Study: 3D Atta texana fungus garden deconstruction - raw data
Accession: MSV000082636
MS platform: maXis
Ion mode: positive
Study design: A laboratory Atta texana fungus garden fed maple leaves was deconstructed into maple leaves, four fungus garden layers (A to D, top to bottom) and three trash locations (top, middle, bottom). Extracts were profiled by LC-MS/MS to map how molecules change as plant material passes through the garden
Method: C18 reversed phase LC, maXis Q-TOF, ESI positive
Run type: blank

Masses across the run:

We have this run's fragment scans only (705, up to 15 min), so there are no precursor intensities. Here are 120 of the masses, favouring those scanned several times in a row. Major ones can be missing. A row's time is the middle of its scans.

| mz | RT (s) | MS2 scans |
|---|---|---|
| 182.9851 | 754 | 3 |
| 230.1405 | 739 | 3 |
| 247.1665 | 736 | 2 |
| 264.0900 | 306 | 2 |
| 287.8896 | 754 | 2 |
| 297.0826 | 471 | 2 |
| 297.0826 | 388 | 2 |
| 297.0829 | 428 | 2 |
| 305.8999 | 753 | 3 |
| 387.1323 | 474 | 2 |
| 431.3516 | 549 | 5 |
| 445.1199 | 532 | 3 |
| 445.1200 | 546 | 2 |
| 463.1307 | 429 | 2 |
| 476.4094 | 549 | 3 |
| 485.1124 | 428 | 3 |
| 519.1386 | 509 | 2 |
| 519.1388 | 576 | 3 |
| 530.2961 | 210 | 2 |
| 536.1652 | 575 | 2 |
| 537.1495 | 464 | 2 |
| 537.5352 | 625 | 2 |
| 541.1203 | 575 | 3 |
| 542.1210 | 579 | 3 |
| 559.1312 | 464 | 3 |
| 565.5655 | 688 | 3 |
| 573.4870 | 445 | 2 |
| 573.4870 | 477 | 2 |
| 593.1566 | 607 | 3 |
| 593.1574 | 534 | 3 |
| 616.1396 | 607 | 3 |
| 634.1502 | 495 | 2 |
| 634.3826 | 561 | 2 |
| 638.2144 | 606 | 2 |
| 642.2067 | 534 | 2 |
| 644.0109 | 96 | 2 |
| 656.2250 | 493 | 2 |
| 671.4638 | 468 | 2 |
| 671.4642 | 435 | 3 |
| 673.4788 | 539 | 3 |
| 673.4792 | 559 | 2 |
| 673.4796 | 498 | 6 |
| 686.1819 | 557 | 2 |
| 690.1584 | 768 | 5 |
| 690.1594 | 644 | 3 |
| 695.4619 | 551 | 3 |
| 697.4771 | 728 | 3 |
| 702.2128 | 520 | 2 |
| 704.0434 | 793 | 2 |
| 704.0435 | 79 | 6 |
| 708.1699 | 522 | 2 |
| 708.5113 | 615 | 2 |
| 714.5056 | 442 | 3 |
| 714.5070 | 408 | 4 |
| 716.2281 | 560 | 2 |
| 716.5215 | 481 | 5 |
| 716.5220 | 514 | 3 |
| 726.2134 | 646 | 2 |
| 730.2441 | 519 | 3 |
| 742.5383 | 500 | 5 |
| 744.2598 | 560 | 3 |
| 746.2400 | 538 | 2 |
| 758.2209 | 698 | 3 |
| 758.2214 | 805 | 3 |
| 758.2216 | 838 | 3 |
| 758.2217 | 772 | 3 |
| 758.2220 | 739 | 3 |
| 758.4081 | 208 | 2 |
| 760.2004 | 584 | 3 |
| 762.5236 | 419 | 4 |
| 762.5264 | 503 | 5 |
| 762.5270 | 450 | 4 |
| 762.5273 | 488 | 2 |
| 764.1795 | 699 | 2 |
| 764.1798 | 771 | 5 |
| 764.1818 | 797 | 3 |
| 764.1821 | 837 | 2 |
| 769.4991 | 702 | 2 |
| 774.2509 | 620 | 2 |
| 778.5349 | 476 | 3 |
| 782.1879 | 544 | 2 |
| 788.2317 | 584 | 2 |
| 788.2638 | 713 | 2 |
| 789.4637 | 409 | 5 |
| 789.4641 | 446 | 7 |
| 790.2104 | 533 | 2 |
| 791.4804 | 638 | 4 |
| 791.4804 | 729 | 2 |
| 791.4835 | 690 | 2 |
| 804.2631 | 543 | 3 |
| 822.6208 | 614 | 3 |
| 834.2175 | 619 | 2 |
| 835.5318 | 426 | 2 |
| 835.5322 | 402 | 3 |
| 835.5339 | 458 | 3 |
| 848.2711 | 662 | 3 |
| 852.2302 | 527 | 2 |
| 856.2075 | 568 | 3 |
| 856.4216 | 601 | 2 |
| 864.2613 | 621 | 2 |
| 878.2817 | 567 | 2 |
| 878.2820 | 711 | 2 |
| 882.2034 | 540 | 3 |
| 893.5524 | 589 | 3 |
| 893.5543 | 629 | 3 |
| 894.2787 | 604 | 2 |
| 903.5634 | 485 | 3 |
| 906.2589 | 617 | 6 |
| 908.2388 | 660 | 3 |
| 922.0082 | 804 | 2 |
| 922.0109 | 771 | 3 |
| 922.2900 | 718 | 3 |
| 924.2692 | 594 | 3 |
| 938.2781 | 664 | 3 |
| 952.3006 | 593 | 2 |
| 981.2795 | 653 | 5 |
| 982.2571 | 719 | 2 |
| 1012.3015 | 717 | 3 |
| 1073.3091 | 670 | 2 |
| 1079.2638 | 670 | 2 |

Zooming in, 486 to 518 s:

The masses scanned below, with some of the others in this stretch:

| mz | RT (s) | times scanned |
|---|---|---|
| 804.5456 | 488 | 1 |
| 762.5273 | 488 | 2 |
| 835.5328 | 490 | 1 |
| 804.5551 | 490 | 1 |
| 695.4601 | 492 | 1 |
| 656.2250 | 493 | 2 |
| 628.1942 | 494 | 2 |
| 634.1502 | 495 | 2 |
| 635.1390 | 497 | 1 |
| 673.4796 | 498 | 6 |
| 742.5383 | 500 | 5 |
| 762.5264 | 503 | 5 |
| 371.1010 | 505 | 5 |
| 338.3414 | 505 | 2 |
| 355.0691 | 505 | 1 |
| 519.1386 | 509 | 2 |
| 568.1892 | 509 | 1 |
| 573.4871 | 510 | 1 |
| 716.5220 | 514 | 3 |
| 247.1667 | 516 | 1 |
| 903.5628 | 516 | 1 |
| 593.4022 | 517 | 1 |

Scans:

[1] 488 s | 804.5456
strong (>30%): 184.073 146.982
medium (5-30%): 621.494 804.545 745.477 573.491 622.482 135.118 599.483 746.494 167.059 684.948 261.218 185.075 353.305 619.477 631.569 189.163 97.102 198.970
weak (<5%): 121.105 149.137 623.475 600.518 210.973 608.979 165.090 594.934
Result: The ion is C44H80NNaO8P+. Confidence 0.94. Likely class: Glycerophospholipids. This scan alone may not settle the call.
Peak formulas, by exact mass:
  97.102 C7H13+
  146.982 C2H5NaO4P+
  165.090 C10H13O2+
  189.163 C14H21+
  261.218 C16H30NaO+
  353.305 C22H41O3+
  745.477 C41H71NaO8P+ (loss of C3H9N)
  804.545 C44H80NNaO8P+ precursor

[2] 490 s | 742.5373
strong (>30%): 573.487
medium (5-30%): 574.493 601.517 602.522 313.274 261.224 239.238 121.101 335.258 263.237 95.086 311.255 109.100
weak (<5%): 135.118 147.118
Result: The ion is C41H77NO8P+. Confidence 0.98. Likely class: Glycerophospholipids.
Peak formulas, by exact mass:
  95.086 C7H11+
  109.100 C8H13+
  121.101 C9H13+
  263.237 C18H31O+
  313.274 C19H37O3+
  335.258 C21H35O3+
  573.487 C37H65O4+
  601.517 C39H69O4+

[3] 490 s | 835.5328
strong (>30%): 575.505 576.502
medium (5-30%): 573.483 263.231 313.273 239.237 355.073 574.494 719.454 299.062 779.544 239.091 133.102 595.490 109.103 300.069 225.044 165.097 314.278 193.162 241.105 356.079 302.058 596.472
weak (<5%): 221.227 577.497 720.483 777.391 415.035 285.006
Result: Ion C43H80O13P+, likely [M+H]+ of C43H79O13P; structure open. Confidence 0.86. Likely class: Glycerophospholipids.
Peak formulas, by exact mass:
  133.102 C10H13+
  221.227 C16H29+
  239.091 C12H15O5+
  239.237 C16H31O+
  313.273 C19H37O3+
  574.494 C37H66O4+•
  575.505 C37H67O4+
  595.490 C36H67O6+
  779.544 C41H80O11P+ (loss of C2O2)

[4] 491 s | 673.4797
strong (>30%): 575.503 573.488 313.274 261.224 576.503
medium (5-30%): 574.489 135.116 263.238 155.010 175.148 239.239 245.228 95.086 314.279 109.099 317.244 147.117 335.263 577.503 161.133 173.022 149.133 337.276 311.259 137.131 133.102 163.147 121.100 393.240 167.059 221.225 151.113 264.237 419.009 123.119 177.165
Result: Ion C37H70O8P+, likely [M+H]+ of C37H69O8P; structure open. Confidence 0.98. Likely class: Glycerophospholipids.
Peak formulas, by exact mass:
  95.086 C7H11+
  121.100 C9H13+
  133.102 C10H13+
  135.116 C10H15+
  147.117 C11H15+
  149.133 C11H17+
  155.010 C3H8O5P+
  163.147 C12H19+
  175.148 C13H19+
  221.225 C16H29+
  311.259 C19H35O3+
  313.274 C19H37O3+
  393.240 C19H38O6P+
  573.488 C37H65O4+
  575.503 C37H67O4+ (loss of H3PO4)

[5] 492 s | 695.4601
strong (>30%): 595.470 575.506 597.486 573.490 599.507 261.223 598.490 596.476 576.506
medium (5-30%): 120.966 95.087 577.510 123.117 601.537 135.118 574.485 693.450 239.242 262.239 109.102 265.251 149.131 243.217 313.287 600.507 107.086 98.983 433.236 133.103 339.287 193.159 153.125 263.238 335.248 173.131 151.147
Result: The ion is C37H69NaO8P+. This scan alone may not settle the call.

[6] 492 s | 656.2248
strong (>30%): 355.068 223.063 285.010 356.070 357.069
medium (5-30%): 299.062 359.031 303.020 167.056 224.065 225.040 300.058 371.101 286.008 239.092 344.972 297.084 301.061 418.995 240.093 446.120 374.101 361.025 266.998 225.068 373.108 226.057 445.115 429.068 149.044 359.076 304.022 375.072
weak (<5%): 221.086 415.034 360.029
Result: Reads as siloxane background ion. Confidence 0.95.

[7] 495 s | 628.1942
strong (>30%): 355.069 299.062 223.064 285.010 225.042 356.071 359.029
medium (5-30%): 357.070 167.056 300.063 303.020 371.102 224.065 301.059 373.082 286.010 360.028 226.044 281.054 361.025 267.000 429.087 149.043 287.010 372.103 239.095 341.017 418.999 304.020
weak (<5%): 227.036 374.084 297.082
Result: Reads as siloxane background ion. Confidence 0.95.

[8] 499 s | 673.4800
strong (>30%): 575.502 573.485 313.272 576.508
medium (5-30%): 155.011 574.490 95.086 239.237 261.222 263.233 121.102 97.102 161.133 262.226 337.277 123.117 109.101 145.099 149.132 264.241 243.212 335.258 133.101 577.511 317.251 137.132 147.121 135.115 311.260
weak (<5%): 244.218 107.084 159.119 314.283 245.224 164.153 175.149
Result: Ion C37H70O8P+, likely [M+H]+ of C37H69O8P; structure open. Confidence 0.92. Likely class: Glycerophospholipids.
Peak formulas, by exact mass:
  109.101 C8H13+
  121.102 C9H13+
  123.117 C9H15+
  133.101 C10H13+
  137.132 C10H17+
  149.132 C11H17+
  155.011 C3H8O5P+
  161.133 C12H17+
  239.237 C16H31O+
  261.222 C18H29O+
  335.258 C21H35O3+
  573.485 C37H65O4+
  575.502 C37H67O4+ (loss of H3PO4)

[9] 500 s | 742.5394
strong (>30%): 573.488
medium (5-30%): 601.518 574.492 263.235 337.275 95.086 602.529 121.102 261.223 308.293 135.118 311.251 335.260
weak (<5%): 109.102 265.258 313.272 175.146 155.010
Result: The ion is C41H77NO8P+. Confidence 0.98. Likely class: Glycerophospholipids.
Peak formulas, by exact mass:
  95.086 C7H11+
  121.102 C9H13+
  135.118 C10H15+
  155.010 C3H8O5P+
  313.272 C19H37O3+
  337.275 C21H37O3+
  573.488 C37H65O4+
  601.518 C39H69O4+
  602.529 C35H73NO4P+

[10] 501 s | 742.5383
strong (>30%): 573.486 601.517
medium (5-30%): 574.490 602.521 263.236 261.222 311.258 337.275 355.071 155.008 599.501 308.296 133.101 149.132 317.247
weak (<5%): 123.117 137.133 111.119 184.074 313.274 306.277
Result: PE 36:3, C41H76NO8P, [M+H]+; phosphatidylethanolamine by its class-specific fragments.
Peak formulas, by exact mass:
  123.117 C9H15+
  133.101 C10H13+
  137.133 C10H17+
  149.132 C11H17+
  261.222 C18H29O+
  263.236 C18H31O+
  311.258 C19H35O3+
  313.274 C19H37O3+
  317.247 C21H33O2+
  337.275 C21H37O3+
  573.486 C37H65O4+
  599.501 C39H67O4+
  601.517 C39H69O4+

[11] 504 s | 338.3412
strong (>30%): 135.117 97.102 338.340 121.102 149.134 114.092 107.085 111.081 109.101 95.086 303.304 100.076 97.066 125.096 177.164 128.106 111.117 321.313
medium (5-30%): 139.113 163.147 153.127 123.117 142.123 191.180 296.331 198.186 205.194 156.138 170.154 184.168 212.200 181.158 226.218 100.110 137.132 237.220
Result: Tentatively the lipid FA 22:1 amide (C22H43NO, [M+H]+). Confidence 0.50.
Peak formulas, by exact mass:
  95.086 C7H11+
  97.102 C7H13+
  100.076 C5H10NO+
  107.085 C8H11+
  109.101 C8H13+
  111.081 C7H11O+
  111.117 C8H15+
  114.092 C6H12NO+
  123.117 C9H15+
  125.096 C8H13O+
  128.106 C7H14NO+
  135.117 C10H15+
  137.132 C10H17+
  142.123 C8H16NO+
  153.127 C10H17O+
  156.138 C9H18NO+
  170.154 C10H20NO+
  177.164 C13H21+
  181.158 C12H21O+
  198.186 C12H24NO+
  212.200 C13H26NO+
  237.220 C16H29O+
  296.331 C20H42N+ (loss of C2H2O)
  303.304 C22H39+ (loss of H2O + NH3)
  321.313 C22H41O+ (loss of NH3)
  338.340 C22H44NO+ precursor

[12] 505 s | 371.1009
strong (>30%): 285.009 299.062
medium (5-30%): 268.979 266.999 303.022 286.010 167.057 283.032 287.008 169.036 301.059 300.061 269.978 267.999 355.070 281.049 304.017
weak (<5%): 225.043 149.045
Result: Reads as siloxane background ion. Confidence 0.95.

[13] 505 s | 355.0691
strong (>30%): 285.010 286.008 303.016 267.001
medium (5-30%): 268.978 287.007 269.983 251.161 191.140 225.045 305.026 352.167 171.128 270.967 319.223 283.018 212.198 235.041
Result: Reads as siloxane background ion. Confidence 0.95.

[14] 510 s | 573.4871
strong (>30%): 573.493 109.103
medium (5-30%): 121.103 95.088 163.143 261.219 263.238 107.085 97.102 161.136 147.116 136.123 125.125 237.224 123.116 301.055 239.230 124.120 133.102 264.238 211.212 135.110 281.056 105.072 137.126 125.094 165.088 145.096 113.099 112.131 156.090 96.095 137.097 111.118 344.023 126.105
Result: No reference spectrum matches. Formula: undetermined. By mass alone: 147.116 C11H15+, 107.085 C8H11+.

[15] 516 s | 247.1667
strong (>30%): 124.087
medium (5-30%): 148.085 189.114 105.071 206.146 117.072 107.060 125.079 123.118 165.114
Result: Ion formula probably C12H19N6+. Confidence 0.74.
Peak formulas, by exact mass:
  107.060 C6H7N2+
  124.087 C6H10N3+
  165.114 C8H13N4+ (loss of C4H6N2)
  189.114 C10H13N4+ (loss of C2H6N2)

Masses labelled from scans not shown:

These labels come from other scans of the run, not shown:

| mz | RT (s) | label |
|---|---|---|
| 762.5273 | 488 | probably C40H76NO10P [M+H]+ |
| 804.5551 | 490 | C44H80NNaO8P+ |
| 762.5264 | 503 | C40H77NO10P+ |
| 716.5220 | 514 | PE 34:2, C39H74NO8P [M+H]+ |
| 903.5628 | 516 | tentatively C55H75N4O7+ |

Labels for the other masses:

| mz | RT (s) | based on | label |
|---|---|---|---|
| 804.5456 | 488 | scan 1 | probably C44H80NNaO8P+ |
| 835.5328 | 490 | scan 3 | probably C43H79O13P [M+H]+ |
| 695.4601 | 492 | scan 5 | probably C37H69NaO8P+ |
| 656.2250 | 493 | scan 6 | probably a siloxane background ion |
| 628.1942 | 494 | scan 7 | probably a siloxane background ion |
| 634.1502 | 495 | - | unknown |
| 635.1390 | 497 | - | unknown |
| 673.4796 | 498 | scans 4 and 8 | probably C37H69O8P [M+H]+ |
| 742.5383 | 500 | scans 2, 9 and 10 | PE 36:3, C41H76NO8P [M+H]+ |
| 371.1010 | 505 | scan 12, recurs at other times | probably a siloxane background ion (perhaps background, or a peak's tail) |
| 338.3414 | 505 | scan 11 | tentatively FA 22:1 amide, C22H43NO [M+H]+, usually a lab contaminant |
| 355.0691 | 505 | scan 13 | probably a siloxane background ion |
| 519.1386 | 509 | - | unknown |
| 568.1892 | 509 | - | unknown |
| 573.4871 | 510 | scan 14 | unknown |
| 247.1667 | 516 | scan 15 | tentatively C12H19N6+ |
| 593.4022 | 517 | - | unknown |